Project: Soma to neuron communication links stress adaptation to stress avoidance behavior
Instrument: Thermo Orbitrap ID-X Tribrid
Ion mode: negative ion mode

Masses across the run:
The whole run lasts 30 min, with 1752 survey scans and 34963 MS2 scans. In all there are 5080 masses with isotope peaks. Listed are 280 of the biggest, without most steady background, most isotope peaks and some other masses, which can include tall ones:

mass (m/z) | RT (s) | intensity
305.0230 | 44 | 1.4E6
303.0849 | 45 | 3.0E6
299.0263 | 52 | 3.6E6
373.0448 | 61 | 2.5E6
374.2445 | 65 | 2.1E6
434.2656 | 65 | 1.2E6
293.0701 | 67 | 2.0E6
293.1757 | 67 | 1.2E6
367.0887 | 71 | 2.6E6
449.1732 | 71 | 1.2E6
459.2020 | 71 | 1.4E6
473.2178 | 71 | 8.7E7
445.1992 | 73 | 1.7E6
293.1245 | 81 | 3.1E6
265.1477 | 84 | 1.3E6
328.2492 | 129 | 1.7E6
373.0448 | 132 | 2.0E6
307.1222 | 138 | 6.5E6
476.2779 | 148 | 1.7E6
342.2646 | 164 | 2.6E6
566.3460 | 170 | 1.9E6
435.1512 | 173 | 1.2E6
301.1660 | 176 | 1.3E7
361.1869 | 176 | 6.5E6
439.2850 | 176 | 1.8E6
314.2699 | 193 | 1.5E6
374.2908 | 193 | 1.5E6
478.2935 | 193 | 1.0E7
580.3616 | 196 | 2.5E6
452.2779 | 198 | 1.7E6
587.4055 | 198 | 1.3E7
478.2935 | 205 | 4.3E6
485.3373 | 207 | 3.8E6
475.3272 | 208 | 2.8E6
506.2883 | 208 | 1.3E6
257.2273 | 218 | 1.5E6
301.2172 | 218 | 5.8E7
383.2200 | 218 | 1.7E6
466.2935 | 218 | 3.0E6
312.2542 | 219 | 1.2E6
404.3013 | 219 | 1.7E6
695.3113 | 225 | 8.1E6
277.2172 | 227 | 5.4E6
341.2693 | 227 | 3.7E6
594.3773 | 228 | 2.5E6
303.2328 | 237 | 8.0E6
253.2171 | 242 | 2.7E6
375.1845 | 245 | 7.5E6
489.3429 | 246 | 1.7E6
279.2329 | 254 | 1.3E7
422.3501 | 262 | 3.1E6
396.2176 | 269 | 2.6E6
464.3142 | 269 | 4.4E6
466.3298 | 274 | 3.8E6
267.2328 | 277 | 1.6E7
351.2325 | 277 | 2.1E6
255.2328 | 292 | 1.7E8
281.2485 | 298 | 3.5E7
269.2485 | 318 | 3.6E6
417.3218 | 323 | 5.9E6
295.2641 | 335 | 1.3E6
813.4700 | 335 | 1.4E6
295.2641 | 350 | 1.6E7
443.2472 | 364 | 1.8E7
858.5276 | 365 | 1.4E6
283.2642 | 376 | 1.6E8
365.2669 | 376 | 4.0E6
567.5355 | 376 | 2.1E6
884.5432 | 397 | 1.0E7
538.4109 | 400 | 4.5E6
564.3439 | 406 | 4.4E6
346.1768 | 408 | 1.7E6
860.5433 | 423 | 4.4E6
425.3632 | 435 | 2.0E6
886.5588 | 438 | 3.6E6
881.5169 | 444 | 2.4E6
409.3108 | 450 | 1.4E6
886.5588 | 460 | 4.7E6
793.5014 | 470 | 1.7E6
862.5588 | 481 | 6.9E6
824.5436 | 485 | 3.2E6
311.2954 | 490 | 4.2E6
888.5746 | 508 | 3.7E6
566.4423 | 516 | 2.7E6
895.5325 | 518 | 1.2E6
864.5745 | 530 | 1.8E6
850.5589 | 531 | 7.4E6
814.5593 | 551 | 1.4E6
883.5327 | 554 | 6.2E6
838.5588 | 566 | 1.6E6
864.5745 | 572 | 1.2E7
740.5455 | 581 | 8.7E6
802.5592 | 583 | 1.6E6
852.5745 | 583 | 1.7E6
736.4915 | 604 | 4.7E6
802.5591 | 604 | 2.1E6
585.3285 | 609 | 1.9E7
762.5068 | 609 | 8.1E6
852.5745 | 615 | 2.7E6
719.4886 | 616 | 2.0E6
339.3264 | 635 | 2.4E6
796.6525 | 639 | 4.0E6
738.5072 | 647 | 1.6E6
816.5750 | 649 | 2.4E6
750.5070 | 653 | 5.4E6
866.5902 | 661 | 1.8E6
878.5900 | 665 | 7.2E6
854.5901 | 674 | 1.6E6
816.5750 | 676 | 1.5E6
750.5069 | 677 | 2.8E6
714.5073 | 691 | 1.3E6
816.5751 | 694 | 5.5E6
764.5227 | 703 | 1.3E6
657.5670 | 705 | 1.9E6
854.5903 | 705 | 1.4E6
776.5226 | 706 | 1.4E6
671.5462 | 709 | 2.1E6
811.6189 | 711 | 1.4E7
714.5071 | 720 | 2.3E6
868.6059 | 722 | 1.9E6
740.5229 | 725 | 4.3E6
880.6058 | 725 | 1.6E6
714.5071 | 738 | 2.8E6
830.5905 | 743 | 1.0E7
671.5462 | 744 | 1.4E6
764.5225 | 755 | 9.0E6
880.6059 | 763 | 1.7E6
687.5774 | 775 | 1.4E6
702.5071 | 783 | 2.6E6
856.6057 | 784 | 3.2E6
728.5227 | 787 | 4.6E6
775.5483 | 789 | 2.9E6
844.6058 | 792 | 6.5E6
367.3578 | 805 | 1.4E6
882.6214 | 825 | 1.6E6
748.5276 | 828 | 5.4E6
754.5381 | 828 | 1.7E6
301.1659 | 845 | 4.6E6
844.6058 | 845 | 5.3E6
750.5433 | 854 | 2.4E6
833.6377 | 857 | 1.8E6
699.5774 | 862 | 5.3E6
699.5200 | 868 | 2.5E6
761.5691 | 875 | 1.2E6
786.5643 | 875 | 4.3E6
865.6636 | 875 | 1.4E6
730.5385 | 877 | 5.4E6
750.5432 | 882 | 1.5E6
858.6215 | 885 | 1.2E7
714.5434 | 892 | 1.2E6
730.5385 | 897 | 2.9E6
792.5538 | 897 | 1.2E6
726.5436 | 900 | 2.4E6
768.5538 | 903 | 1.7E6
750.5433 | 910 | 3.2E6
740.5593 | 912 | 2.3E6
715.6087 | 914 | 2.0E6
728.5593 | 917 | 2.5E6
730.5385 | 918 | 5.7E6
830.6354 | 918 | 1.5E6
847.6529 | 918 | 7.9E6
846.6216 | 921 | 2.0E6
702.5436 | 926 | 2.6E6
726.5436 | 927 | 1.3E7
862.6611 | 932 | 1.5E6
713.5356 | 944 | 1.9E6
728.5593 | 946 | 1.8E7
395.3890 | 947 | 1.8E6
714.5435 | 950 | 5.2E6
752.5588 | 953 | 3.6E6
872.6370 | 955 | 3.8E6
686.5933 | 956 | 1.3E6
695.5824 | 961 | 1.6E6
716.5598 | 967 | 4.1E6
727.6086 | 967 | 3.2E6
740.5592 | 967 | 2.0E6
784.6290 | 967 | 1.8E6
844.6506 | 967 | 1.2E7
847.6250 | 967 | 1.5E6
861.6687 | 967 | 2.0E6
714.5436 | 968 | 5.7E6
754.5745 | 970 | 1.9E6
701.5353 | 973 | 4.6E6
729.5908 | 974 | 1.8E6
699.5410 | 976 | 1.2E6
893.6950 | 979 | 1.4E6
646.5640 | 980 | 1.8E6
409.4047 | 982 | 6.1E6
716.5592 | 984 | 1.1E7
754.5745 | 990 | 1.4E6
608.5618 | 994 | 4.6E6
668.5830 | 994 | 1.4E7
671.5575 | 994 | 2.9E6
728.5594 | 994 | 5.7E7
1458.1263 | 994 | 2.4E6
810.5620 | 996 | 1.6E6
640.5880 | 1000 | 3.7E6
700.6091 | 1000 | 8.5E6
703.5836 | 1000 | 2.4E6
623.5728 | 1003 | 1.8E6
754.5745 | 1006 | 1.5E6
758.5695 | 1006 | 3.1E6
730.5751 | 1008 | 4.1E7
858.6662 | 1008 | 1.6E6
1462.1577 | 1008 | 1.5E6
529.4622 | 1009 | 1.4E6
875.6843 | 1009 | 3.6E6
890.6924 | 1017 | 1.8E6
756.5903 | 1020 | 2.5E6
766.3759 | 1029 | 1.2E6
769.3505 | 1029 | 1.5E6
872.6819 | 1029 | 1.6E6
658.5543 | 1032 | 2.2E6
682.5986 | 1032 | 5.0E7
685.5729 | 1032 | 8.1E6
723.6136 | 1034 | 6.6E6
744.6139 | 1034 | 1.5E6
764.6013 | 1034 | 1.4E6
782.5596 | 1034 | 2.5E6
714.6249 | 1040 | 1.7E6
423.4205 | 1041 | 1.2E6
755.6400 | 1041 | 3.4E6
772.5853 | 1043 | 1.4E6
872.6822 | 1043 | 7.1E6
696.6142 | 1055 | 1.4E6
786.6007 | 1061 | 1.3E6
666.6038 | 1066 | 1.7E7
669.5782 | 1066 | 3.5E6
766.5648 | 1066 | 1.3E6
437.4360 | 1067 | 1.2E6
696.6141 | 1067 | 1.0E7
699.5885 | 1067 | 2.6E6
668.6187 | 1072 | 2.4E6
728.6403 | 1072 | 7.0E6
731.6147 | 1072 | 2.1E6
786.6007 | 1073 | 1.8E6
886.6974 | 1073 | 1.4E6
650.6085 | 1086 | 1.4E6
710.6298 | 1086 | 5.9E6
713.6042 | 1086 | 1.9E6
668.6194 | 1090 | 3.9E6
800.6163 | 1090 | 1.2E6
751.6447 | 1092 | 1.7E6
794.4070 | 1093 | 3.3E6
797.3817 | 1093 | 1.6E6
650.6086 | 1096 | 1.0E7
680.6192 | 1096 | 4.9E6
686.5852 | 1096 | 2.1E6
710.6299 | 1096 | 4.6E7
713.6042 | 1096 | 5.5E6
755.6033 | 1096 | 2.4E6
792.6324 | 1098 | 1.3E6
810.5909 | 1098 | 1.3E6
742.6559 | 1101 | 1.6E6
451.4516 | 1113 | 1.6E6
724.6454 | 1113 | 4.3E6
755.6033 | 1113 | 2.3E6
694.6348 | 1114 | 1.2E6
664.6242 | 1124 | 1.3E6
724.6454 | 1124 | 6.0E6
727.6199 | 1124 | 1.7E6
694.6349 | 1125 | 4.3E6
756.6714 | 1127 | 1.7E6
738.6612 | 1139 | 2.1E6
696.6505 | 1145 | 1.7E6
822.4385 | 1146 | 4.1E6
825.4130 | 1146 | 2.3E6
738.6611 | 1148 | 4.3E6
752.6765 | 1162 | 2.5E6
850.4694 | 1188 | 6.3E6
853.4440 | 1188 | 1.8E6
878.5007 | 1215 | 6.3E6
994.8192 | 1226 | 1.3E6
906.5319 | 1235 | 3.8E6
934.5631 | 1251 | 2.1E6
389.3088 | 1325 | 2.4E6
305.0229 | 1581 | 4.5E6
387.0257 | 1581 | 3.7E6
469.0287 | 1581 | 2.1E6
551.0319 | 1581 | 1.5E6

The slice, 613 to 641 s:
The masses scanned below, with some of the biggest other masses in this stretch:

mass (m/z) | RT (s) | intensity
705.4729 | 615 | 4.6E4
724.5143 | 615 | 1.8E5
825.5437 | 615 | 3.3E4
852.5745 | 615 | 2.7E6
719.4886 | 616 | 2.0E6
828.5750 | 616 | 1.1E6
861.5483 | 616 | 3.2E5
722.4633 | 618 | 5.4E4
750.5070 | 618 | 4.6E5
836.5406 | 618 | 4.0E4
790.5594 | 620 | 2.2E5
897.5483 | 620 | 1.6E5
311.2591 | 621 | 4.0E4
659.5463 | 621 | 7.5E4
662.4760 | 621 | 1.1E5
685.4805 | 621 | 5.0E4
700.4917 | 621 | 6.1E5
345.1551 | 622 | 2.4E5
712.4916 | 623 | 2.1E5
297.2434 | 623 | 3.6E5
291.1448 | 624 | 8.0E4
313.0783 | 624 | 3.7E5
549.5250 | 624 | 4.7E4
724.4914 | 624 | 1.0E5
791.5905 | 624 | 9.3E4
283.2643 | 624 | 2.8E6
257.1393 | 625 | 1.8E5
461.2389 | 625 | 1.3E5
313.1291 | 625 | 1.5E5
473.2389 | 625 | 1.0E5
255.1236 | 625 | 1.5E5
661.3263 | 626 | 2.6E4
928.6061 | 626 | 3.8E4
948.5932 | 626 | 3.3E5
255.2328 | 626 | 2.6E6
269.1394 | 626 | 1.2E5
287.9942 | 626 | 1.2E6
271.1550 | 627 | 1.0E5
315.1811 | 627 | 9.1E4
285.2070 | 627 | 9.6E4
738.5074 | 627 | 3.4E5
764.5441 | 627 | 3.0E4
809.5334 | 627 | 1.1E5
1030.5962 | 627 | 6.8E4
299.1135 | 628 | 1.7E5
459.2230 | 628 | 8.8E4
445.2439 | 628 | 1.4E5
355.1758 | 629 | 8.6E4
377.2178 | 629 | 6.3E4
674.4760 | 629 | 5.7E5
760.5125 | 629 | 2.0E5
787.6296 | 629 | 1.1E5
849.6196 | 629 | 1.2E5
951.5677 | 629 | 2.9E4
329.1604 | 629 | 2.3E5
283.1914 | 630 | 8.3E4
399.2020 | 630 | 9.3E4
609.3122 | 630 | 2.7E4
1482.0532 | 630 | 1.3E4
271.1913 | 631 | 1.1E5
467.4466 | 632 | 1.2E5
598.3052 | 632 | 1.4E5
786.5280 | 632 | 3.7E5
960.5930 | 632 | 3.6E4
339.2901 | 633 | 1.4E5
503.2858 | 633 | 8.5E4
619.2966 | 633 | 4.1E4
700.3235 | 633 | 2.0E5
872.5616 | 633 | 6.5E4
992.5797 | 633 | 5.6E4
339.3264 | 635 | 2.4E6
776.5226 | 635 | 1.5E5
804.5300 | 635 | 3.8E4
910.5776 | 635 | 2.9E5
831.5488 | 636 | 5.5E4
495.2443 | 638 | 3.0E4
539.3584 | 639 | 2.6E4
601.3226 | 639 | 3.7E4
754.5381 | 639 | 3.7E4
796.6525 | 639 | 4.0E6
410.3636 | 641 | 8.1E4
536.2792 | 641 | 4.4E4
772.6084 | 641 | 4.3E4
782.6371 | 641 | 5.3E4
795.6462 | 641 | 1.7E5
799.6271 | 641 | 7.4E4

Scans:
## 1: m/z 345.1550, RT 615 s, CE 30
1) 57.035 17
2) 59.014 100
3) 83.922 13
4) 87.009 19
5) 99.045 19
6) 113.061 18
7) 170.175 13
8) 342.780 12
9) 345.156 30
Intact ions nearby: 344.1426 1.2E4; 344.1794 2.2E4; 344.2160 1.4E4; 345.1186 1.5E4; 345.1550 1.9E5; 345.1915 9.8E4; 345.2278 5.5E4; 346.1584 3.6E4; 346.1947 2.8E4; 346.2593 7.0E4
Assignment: Ion formula C16H25O8-; adduct and structure open. (p = 0.97).
Peaks:
  57.035 C3H5O-
  59.014 C2H3O2-
  87.009 C3H3O3-
  99.045 C5H7O2-
  113.061 C6H9O2-
  345.156 C16H25O8- (precursor)

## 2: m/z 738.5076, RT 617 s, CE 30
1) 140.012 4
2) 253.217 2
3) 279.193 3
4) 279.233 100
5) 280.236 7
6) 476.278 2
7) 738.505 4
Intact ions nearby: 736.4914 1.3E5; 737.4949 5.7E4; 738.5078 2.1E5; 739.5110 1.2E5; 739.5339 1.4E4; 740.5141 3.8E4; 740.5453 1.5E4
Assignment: Lipid: PE 18:2_18:2 (C41H74NO8P, [M-H]-).
Peaks:
  279.233 C18H31O2-
  738.505 C41H73NO8P- (precursor)

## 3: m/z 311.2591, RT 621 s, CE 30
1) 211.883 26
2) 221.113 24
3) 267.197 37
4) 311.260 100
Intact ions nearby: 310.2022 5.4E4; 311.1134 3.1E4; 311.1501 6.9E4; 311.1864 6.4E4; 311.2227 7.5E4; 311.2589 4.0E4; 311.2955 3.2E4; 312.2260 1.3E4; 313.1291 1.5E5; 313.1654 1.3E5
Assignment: Best ion formula, uncertain: C19H35O3-. The spectrum may be mixed.

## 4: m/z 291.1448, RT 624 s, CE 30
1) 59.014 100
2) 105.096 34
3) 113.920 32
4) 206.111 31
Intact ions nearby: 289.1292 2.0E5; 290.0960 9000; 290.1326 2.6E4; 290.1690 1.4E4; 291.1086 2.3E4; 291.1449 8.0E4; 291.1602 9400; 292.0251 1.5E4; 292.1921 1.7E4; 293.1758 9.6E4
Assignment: Ion formula C13H23O7-; adduct and structure open. Another ion of the same compound would help confirm this. (p = 0.97).
Peaks:
  59.014 C2H3O2-

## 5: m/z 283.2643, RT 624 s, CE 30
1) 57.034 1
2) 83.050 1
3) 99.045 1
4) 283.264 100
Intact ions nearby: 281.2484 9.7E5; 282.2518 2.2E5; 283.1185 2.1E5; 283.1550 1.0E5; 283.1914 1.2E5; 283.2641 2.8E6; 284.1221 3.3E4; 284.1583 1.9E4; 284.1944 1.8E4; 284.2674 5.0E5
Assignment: Best ion formula, uncertain: C18H35O2-. (p = 0.81).
Peaks:
  57.034 C3H5O-
  83.050 C5H7O-
  99.045 C5H7O2-
  283.264 C18H35O2- (precursor)

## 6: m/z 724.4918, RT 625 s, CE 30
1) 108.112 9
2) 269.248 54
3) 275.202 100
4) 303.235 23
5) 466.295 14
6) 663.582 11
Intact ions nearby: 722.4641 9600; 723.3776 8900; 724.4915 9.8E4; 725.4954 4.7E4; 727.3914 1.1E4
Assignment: C40H71NO8P-; most likely C40H72NO8P as [M-H]-. No structure assigned. (p = 0.98).
Peaks:
  269.248 C17H33O2-
  275.202 C18H27O2-
  466.295 C22H45NO7P-

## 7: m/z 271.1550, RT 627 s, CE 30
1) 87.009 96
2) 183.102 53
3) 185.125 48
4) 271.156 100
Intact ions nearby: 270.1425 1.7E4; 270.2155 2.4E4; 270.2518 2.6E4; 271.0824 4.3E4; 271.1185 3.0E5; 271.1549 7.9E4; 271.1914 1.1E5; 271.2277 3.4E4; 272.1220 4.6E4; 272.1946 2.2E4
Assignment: Best ion formula, uncertain: C14H23O5-. (p = 0.63) The spectrum may be mixed.
Peaks:
  87.009 C3H3O3-
  183.102 C10H15O3- (C4H8O2 lost)
  271.156 C14H23O5- (precursor)

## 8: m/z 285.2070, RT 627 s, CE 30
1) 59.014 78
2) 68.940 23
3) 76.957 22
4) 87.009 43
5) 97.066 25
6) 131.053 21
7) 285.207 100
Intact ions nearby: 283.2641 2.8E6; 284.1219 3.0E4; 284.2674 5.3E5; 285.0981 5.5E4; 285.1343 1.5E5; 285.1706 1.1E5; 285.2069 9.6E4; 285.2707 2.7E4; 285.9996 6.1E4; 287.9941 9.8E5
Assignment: Best ion formula, uncertain: C16H29O4-. (p = 0.78) The spectrum may be mixed.
Peaks:
  59.014 C2H3O2-
  87.009 C3H3O3-
  97.066 C6H9O-
  285.207 C16H29O4- (precursor)

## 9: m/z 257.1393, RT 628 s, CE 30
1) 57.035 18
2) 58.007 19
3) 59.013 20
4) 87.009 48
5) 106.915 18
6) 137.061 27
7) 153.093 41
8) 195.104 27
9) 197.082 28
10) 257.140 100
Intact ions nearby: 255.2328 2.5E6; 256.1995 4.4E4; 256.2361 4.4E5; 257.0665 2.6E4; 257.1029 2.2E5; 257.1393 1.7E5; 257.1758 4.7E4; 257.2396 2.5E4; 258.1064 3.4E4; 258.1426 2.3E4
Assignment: Best ion formula, uncertain: C13H21O5-. (p = 0.81) The spectrum may be mixed.
Peaks:
  57.035 C3H5O-
  59.013 C2H3O2-
  87.009 C3H3O3-
  137.061 C8H9O2-
  153.093 C9H13O2-
  195.104 C11H15O3- (C2H6O2 lost)
  197.082 C10H13O4- (C3H8O lost)
  257.140 C13H21O5- (precursor)

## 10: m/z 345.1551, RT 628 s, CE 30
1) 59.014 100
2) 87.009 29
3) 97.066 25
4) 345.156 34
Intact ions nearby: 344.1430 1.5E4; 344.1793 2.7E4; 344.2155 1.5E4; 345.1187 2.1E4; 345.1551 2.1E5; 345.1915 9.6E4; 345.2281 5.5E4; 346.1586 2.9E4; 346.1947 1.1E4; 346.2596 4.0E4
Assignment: Best ion formula, uncertain: C16H25O8-. (p = 0.81).
Peaks:
  59.014 C2H3O2-
  87.009 C3H3O3-
  97.066 C6H9O-
  345.156 C16H25O8- (precursor)

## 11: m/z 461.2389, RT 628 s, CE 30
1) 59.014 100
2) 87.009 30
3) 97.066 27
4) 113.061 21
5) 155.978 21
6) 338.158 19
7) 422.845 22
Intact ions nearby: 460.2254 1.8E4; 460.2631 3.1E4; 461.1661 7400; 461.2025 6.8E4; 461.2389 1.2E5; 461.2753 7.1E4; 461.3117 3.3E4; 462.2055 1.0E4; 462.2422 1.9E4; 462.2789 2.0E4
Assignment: Best ion formula, uncertain: C22H37O10-. (p = 0.68) The spectrum may be mixed.
Peaks:
  59.014 C2H3O2-
  87.009 C3H3O3-
  97.066 C6H9O-
  113.061 C6H9O2-

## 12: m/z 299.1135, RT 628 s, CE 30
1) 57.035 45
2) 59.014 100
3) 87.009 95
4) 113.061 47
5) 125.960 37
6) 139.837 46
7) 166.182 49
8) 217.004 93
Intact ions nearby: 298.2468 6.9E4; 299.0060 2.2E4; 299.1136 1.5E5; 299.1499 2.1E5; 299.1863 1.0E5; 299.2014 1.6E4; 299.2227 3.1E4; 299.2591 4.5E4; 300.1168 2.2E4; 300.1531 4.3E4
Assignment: Best ion formula, uncertain: C14H19O7-. (p = 0.51) The spectrum may be mixed.
Peaks:
  57.035 C3H5O-
  59.014 C2H3O2-
  87.009 C3H3O3-
  113.061 C6H9O2-

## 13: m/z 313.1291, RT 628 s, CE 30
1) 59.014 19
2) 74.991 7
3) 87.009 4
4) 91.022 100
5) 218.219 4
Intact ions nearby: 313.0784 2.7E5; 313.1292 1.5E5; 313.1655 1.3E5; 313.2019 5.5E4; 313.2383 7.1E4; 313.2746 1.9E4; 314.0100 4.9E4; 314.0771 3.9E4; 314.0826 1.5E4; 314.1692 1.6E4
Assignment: Ion formula C15H21O7-; adduct and structure open. Another ion of the same compound would help confirm this. Some main peaks are unassigned, so the spectrum may be mixed. The spectrum may be mixed.

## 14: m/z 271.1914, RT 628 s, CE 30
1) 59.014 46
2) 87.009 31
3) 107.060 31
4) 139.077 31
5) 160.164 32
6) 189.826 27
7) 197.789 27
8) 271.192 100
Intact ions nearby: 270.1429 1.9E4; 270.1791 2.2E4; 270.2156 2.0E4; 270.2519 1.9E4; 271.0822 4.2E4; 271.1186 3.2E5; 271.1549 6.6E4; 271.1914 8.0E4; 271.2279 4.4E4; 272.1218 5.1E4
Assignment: Best ion formula, uncertain: C15H27O4-. The spectrum may be mixed.

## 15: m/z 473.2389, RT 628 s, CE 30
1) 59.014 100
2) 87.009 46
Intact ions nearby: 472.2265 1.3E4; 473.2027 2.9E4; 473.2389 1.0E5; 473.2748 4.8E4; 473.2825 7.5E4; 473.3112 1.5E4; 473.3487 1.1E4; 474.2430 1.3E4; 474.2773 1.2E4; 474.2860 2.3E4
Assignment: Best ion formula, uncertain: C23H37O10-. Another ion of the same compound would help confirm this. (p = 0.81) The spectrum may be mixed.
Peaks:
  59.014 C2H3O2-
  87.009 C3H3O3-

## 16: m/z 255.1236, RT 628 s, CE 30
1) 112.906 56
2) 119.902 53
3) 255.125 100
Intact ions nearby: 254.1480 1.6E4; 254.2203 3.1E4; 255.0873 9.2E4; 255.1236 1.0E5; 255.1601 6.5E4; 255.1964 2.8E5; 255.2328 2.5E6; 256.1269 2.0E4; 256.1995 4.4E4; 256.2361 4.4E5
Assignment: Ion formula C13H19O5-; adduct and structure open. A better scan would help confirm this. The spectrum may be mixed.

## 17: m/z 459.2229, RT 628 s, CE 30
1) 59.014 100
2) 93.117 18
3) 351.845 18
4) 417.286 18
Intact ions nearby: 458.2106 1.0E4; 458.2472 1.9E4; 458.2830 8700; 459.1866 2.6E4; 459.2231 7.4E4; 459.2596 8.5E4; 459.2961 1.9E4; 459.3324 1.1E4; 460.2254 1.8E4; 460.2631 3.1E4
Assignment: Ion formula C22H35O10-; adduct and structure open. A better scan would help confirm this. (p = 0.91) The spectrum may be mixed.
Peaks:
  59.014 C2H3O2-

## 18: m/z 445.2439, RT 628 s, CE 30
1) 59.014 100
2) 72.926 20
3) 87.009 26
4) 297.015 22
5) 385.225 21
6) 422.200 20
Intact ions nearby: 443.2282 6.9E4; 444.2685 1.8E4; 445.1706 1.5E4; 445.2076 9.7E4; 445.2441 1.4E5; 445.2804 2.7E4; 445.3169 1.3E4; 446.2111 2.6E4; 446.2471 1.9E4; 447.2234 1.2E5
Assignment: Best ion formula, uncertain: C22H37O9-. A better scan would help confirm this. (p = 0.89) The spectrum may be mixed.
Peaks:
  59.014 C2H3O2-
  87.009 C3H3O3-

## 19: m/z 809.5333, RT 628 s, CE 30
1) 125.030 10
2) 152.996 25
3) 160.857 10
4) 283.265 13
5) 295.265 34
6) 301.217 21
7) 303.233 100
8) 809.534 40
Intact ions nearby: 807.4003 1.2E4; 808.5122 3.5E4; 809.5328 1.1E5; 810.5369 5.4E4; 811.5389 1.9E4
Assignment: Level 3: PG 19:1_20:4 | C45H79O10P | [M-H]-.
Peaks:
  152.996 C3H6O5P-
  283.265 C18H35O2-
  295.265 C19H35O2-
  301.217 C20H29O2-
  303.233 C20H31O2-
  809.534 C45H78O10P- (precursor)

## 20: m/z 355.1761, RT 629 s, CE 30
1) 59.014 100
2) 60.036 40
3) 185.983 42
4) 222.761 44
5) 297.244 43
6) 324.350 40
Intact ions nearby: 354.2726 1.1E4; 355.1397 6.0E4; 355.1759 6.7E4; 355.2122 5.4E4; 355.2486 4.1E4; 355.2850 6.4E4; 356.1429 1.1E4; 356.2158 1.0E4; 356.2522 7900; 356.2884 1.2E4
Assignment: Best ion formula, uncertain: C18H27O7-. A better scan would help confirm this. Some main peaks are unassigned, so the spectrum may be mixed. The spectrum may be mixed.

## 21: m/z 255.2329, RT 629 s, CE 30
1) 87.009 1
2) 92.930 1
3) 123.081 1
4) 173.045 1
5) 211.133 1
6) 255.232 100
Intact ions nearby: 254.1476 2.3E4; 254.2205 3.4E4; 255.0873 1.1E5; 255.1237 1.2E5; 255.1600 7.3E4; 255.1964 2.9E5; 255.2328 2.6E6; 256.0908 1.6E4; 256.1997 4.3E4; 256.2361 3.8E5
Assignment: Best ion formula, uncertain: C16H31O2-. A better scan would help confirm this.

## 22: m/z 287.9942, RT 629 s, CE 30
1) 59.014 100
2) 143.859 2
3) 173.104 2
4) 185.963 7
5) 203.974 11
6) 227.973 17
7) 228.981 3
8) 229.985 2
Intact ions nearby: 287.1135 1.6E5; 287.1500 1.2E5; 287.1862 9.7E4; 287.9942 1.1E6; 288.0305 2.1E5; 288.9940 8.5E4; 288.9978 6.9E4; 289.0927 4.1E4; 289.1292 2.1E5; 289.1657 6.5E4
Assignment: Neutral losses: C2H4O2 to 227.973. Candidate ion formulas, none certain: C8H8N3O5P2- 0.47. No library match.

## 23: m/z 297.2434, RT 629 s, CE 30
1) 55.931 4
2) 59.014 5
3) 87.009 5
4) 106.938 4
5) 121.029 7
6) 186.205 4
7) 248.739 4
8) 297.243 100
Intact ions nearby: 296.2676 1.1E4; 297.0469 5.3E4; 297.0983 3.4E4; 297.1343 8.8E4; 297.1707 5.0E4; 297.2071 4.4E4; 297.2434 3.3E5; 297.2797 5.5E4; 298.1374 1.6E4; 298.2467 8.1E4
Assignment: Best ion formula, uncertain: C18H33O3-. A better scan would help confirm this. The spectrum may be mixed.

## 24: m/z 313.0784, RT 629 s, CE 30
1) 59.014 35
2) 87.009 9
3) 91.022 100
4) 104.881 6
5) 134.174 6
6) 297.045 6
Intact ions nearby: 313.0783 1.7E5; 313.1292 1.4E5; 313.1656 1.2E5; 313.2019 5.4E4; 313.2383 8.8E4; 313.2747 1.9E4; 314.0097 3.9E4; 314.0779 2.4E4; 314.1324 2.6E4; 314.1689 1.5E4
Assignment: Formula: undetermined. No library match. The spectrum may be mixed.

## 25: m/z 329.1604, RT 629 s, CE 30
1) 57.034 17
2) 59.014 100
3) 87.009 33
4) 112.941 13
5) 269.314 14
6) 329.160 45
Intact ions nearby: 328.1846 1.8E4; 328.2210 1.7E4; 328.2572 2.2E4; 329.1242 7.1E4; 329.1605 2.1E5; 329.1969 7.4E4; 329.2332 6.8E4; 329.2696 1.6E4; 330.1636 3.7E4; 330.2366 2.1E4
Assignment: Best ion formula, uncertain: C16H25O7-. (p = 0.87) The spectrum may be mixed.
Peaks:
  57.034 C3H5O-
  59.014 C2H3O2-
  87.009 C3H3O3-
  329.160 C16H25O7- (precursor)

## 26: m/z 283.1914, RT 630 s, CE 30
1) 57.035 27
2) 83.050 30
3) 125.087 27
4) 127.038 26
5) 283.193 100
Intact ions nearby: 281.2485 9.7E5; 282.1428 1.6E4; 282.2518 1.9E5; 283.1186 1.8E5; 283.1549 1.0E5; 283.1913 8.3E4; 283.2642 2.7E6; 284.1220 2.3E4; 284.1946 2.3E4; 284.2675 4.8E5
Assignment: Best ion formula, uncertain: C16H27O4-. (p = 0.73) The spectrum may be mixed.
Candidates for C16H28O4 [M-H]-, with the chance of each:
  18% Koninginin A, CCCCCCC1OC23OC1CCC2C(O)CCC3O
  82% none of these
Peaks:
  57.035 C3H5O-
  83.050 C5H7O-
  283.193 C16H27O4- (precursor)

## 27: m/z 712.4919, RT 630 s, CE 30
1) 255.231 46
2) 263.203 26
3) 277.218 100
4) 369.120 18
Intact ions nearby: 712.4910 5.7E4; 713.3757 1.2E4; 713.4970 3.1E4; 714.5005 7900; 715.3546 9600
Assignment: C39H71NO8P-; most likely C39H72NO8P as [M-H]-. No structure assigned. (p = 0.97). Class: Glycerophospholipids.
Peaks:
  263.203 C17H27O2-
  277.218 C18H29O2-

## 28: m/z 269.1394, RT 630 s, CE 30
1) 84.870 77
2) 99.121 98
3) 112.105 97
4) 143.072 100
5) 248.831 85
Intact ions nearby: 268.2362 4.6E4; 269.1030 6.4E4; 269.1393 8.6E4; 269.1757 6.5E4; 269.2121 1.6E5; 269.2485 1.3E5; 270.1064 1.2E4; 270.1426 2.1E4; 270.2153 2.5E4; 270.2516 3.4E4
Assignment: Best ion formula, uncertain: C14H21O5-. A better scan would help confirm this. The spectrum may be mixed.

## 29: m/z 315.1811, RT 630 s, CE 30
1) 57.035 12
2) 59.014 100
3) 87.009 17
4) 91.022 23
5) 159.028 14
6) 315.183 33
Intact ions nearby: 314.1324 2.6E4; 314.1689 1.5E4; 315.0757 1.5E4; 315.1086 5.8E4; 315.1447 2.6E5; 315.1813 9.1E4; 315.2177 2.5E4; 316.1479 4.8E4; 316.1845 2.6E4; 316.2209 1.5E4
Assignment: Best ion formula, uncertain: C16H27O6-. (p = 0.72) The spectrum may be mixed.
Peaks:
  57.035 C3H5O-
  59.014 C2H3O2-
  87.009 C3H3O3-
  315.183 C16H27O6- (precursor)

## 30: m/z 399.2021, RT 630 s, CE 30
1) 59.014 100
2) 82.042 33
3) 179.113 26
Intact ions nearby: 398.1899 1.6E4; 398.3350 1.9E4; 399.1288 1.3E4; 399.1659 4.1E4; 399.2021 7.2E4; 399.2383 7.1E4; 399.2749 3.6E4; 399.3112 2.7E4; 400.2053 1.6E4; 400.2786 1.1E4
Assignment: Best ion formula, uncertain: C20H31O8-. (p = 0.89) The spectrum may be mixed.
Peaks:
  59.014 C2H3O2-

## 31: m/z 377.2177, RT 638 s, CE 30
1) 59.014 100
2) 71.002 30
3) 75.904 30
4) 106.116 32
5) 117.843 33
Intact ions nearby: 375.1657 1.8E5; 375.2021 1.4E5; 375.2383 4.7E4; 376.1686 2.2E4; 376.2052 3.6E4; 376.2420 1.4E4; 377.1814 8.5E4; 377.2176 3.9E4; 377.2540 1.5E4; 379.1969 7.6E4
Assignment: Best ion formula, uncertain: C18H33O8-. A better scan would help confirm this. Some main peaks are unassigned, so the spectrum may be mixed. The spectrum may be mixed.

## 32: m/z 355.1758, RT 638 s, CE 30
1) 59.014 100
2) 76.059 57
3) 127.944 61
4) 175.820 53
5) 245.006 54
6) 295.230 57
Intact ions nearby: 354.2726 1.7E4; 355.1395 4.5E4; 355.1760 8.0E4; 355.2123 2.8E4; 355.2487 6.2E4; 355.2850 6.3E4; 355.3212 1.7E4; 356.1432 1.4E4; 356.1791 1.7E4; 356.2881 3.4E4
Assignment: Best ion formula, uncertain: C18H27O7-. A better scan would help confirm this. The spectrum may be mixed.

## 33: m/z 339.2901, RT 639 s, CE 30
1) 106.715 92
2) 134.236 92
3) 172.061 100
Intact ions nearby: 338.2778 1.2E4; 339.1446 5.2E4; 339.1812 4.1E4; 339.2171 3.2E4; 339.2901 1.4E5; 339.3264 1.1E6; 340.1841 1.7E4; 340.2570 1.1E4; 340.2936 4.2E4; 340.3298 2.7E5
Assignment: Best ion formula, uncertain: C21H39O3-. A better scan would help confirm this. The spectrum may be mixed.

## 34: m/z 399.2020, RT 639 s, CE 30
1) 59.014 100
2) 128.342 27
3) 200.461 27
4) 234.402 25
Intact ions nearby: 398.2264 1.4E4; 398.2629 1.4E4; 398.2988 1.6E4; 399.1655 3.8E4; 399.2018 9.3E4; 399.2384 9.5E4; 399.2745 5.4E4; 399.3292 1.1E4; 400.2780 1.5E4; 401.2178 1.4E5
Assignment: Best ion formula, uncertain: C20H31O8-. A better scan would help confirm this. (p = 0.89) The spectrum may be mixed.
Peaks:
  59.014 C2H3O2-

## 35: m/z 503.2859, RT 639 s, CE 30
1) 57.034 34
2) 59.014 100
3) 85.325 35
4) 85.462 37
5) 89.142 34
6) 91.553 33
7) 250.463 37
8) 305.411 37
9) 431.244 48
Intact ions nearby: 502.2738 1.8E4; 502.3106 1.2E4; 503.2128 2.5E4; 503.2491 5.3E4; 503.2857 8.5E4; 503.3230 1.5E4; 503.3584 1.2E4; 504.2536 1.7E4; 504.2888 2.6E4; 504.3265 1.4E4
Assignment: Best ion formula, uncertain: C25H43O10-. Some main peaks are unassigned, so the spectrum may be mixed. The spectrum may be mixed.

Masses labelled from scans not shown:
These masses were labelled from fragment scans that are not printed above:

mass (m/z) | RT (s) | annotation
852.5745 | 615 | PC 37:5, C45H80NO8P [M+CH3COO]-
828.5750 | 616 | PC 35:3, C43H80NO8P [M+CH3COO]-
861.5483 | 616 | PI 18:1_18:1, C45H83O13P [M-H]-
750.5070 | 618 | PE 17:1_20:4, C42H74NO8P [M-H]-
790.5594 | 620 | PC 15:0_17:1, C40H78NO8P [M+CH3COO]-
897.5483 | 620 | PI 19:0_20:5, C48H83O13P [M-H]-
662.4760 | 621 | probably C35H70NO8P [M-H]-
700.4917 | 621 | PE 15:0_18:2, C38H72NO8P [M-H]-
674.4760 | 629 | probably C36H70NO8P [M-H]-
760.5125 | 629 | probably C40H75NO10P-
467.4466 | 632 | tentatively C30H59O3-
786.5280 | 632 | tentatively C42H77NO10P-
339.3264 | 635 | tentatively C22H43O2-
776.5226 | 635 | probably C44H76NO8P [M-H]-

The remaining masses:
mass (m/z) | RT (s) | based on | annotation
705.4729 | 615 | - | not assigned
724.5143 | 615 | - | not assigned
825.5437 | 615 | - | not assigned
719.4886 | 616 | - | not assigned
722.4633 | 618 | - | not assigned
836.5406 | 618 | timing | probably [M-H+HCOONa]- of the molecule that gives 828.5750 (PC 35:3)
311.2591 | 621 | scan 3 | tentatively C19H35O3- (the spectrum may be mixed)
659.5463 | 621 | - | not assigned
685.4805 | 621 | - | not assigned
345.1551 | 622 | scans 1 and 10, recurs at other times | C16H25O8- (perhaps background, or a peak's tail)
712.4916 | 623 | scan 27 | probably C39H72NO8P [M-H]-
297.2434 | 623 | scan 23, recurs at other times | tentatively C18H33O3- (the spectrum may be mixed) (perhaps background, or a peak's tail)
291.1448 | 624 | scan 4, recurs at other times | probably C13H23O7- (perhaps background, or a peak's tail)
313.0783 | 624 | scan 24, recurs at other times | not assigned (perhaps background, or a peak's tail)
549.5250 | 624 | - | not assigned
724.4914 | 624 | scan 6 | probably C40H72NO8P [M-H]-
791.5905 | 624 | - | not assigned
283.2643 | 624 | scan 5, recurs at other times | tentatively C18H35O2- (perhaps background, or a peak's tail)
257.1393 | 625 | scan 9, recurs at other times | tentatively C13H21O5- (the spectrum may be mixed) (perhaps background, or a peak's tail)
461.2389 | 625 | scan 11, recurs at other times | tentatively C22H37O10- (the spectrum may be mixed) (perhaps background, or a peak's tail)
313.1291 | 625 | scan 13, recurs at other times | probably C15H21O7- (the spectrum may be mixed) (perhaps background, or a peak's tail)
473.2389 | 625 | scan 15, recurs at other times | tentatively C23H37O10- (the spectrum may be mixed) (perhaps background, or a peak's tail)
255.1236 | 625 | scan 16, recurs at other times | probably C13H19O5- (the spectrum may be mixed) (perhaps background, or a peak's tail)
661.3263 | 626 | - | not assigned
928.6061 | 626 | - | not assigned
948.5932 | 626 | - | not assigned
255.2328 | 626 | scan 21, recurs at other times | tentatively C16H31O2- (perhaps background, or a peak's tail)
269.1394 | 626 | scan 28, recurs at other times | tentatively C14H21O5- (the spectrum may be mixed) (perhaps background, or a peak's tail)
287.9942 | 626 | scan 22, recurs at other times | not assigned (perhaps background, or a peak's tail)
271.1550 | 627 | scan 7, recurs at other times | tentatively C14H23O5- (the spectrum may be mixed) (perhaps background, or a peak's tail)
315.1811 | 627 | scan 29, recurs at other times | tentatively C16H27O6- (the spectrum may be mixed) (perhaps background, or a peak's tail)
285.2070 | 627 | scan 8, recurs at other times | tentatively C16H29O4- (the spectrum may be mixed) (perhaps background, or a peak's tail)
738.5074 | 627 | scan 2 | PE 18:2_18:2, C41H74NO8P [M-H]-
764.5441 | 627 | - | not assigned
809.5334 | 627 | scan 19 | PG 19:1_20:4 or its isomer BMP, C45H79O10P [M-H]-
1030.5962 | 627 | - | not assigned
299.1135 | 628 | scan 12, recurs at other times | tentatively C14H19O7- (the spectrum may be mixed) (perhaps background, or a peak's tail)
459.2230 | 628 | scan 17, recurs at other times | probably C22H35O10- (the spectrum may be mixed) (perhaps background, or a peak's tail)
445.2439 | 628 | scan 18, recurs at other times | tentatively C22H37O9- (the spectrum may be mixed) (perhaps background, or a peak's tail)
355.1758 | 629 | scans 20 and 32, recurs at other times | tentatively C18H27O7- (the spectrum may be mixed) (perhaps background, or a peak's tail)
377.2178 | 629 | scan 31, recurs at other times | tentatively C18H33O8- (the spectrum may be mixed) (perhaps background, or a peak's tail)
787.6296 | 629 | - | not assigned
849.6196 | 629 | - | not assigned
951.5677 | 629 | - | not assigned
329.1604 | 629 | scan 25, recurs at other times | tentatively C16H25O7- (the spectrum may be mixed) (perhaps background, or a peak's tail)
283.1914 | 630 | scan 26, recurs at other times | tentatively C16H27O4- (the spectrum may be mixed) (perhaps background, or a peak's tail)
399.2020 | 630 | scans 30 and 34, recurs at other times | tentatively C20H31O8- (the spectrum may be mixed) (perhaps background, or a peak's tail)
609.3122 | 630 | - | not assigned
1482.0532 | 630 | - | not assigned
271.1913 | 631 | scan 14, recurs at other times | tentatively C15H27O4- (the spectrum may be mixed) (perhaps background, or a peak's tail)
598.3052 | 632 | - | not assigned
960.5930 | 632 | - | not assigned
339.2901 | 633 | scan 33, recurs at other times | tentatively C21H39O3- (the spectrum may be mixed) (perhaps background, or a peak's tail)
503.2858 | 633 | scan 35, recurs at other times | tentatively C25H43O10- (the spectrum may be mixed) (perhaps background, or a peak's tail)
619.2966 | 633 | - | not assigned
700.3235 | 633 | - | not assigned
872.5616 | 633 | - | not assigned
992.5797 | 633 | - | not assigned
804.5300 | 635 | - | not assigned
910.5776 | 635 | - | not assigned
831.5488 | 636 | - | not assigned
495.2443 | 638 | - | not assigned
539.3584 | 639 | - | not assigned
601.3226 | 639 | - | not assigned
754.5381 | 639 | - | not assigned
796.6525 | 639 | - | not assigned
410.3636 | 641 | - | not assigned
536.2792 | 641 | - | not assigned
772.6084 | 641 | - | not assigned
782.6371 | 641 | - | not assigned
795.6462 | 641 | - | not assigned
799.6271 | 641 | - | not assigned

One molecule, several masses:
- At 616 s, 2 masses probably come from one molecule, PC 35:3 (C43H80NO8P): 828.5750 [M+CH3COO]- and 836.5406 [M-H+HCOONa]-.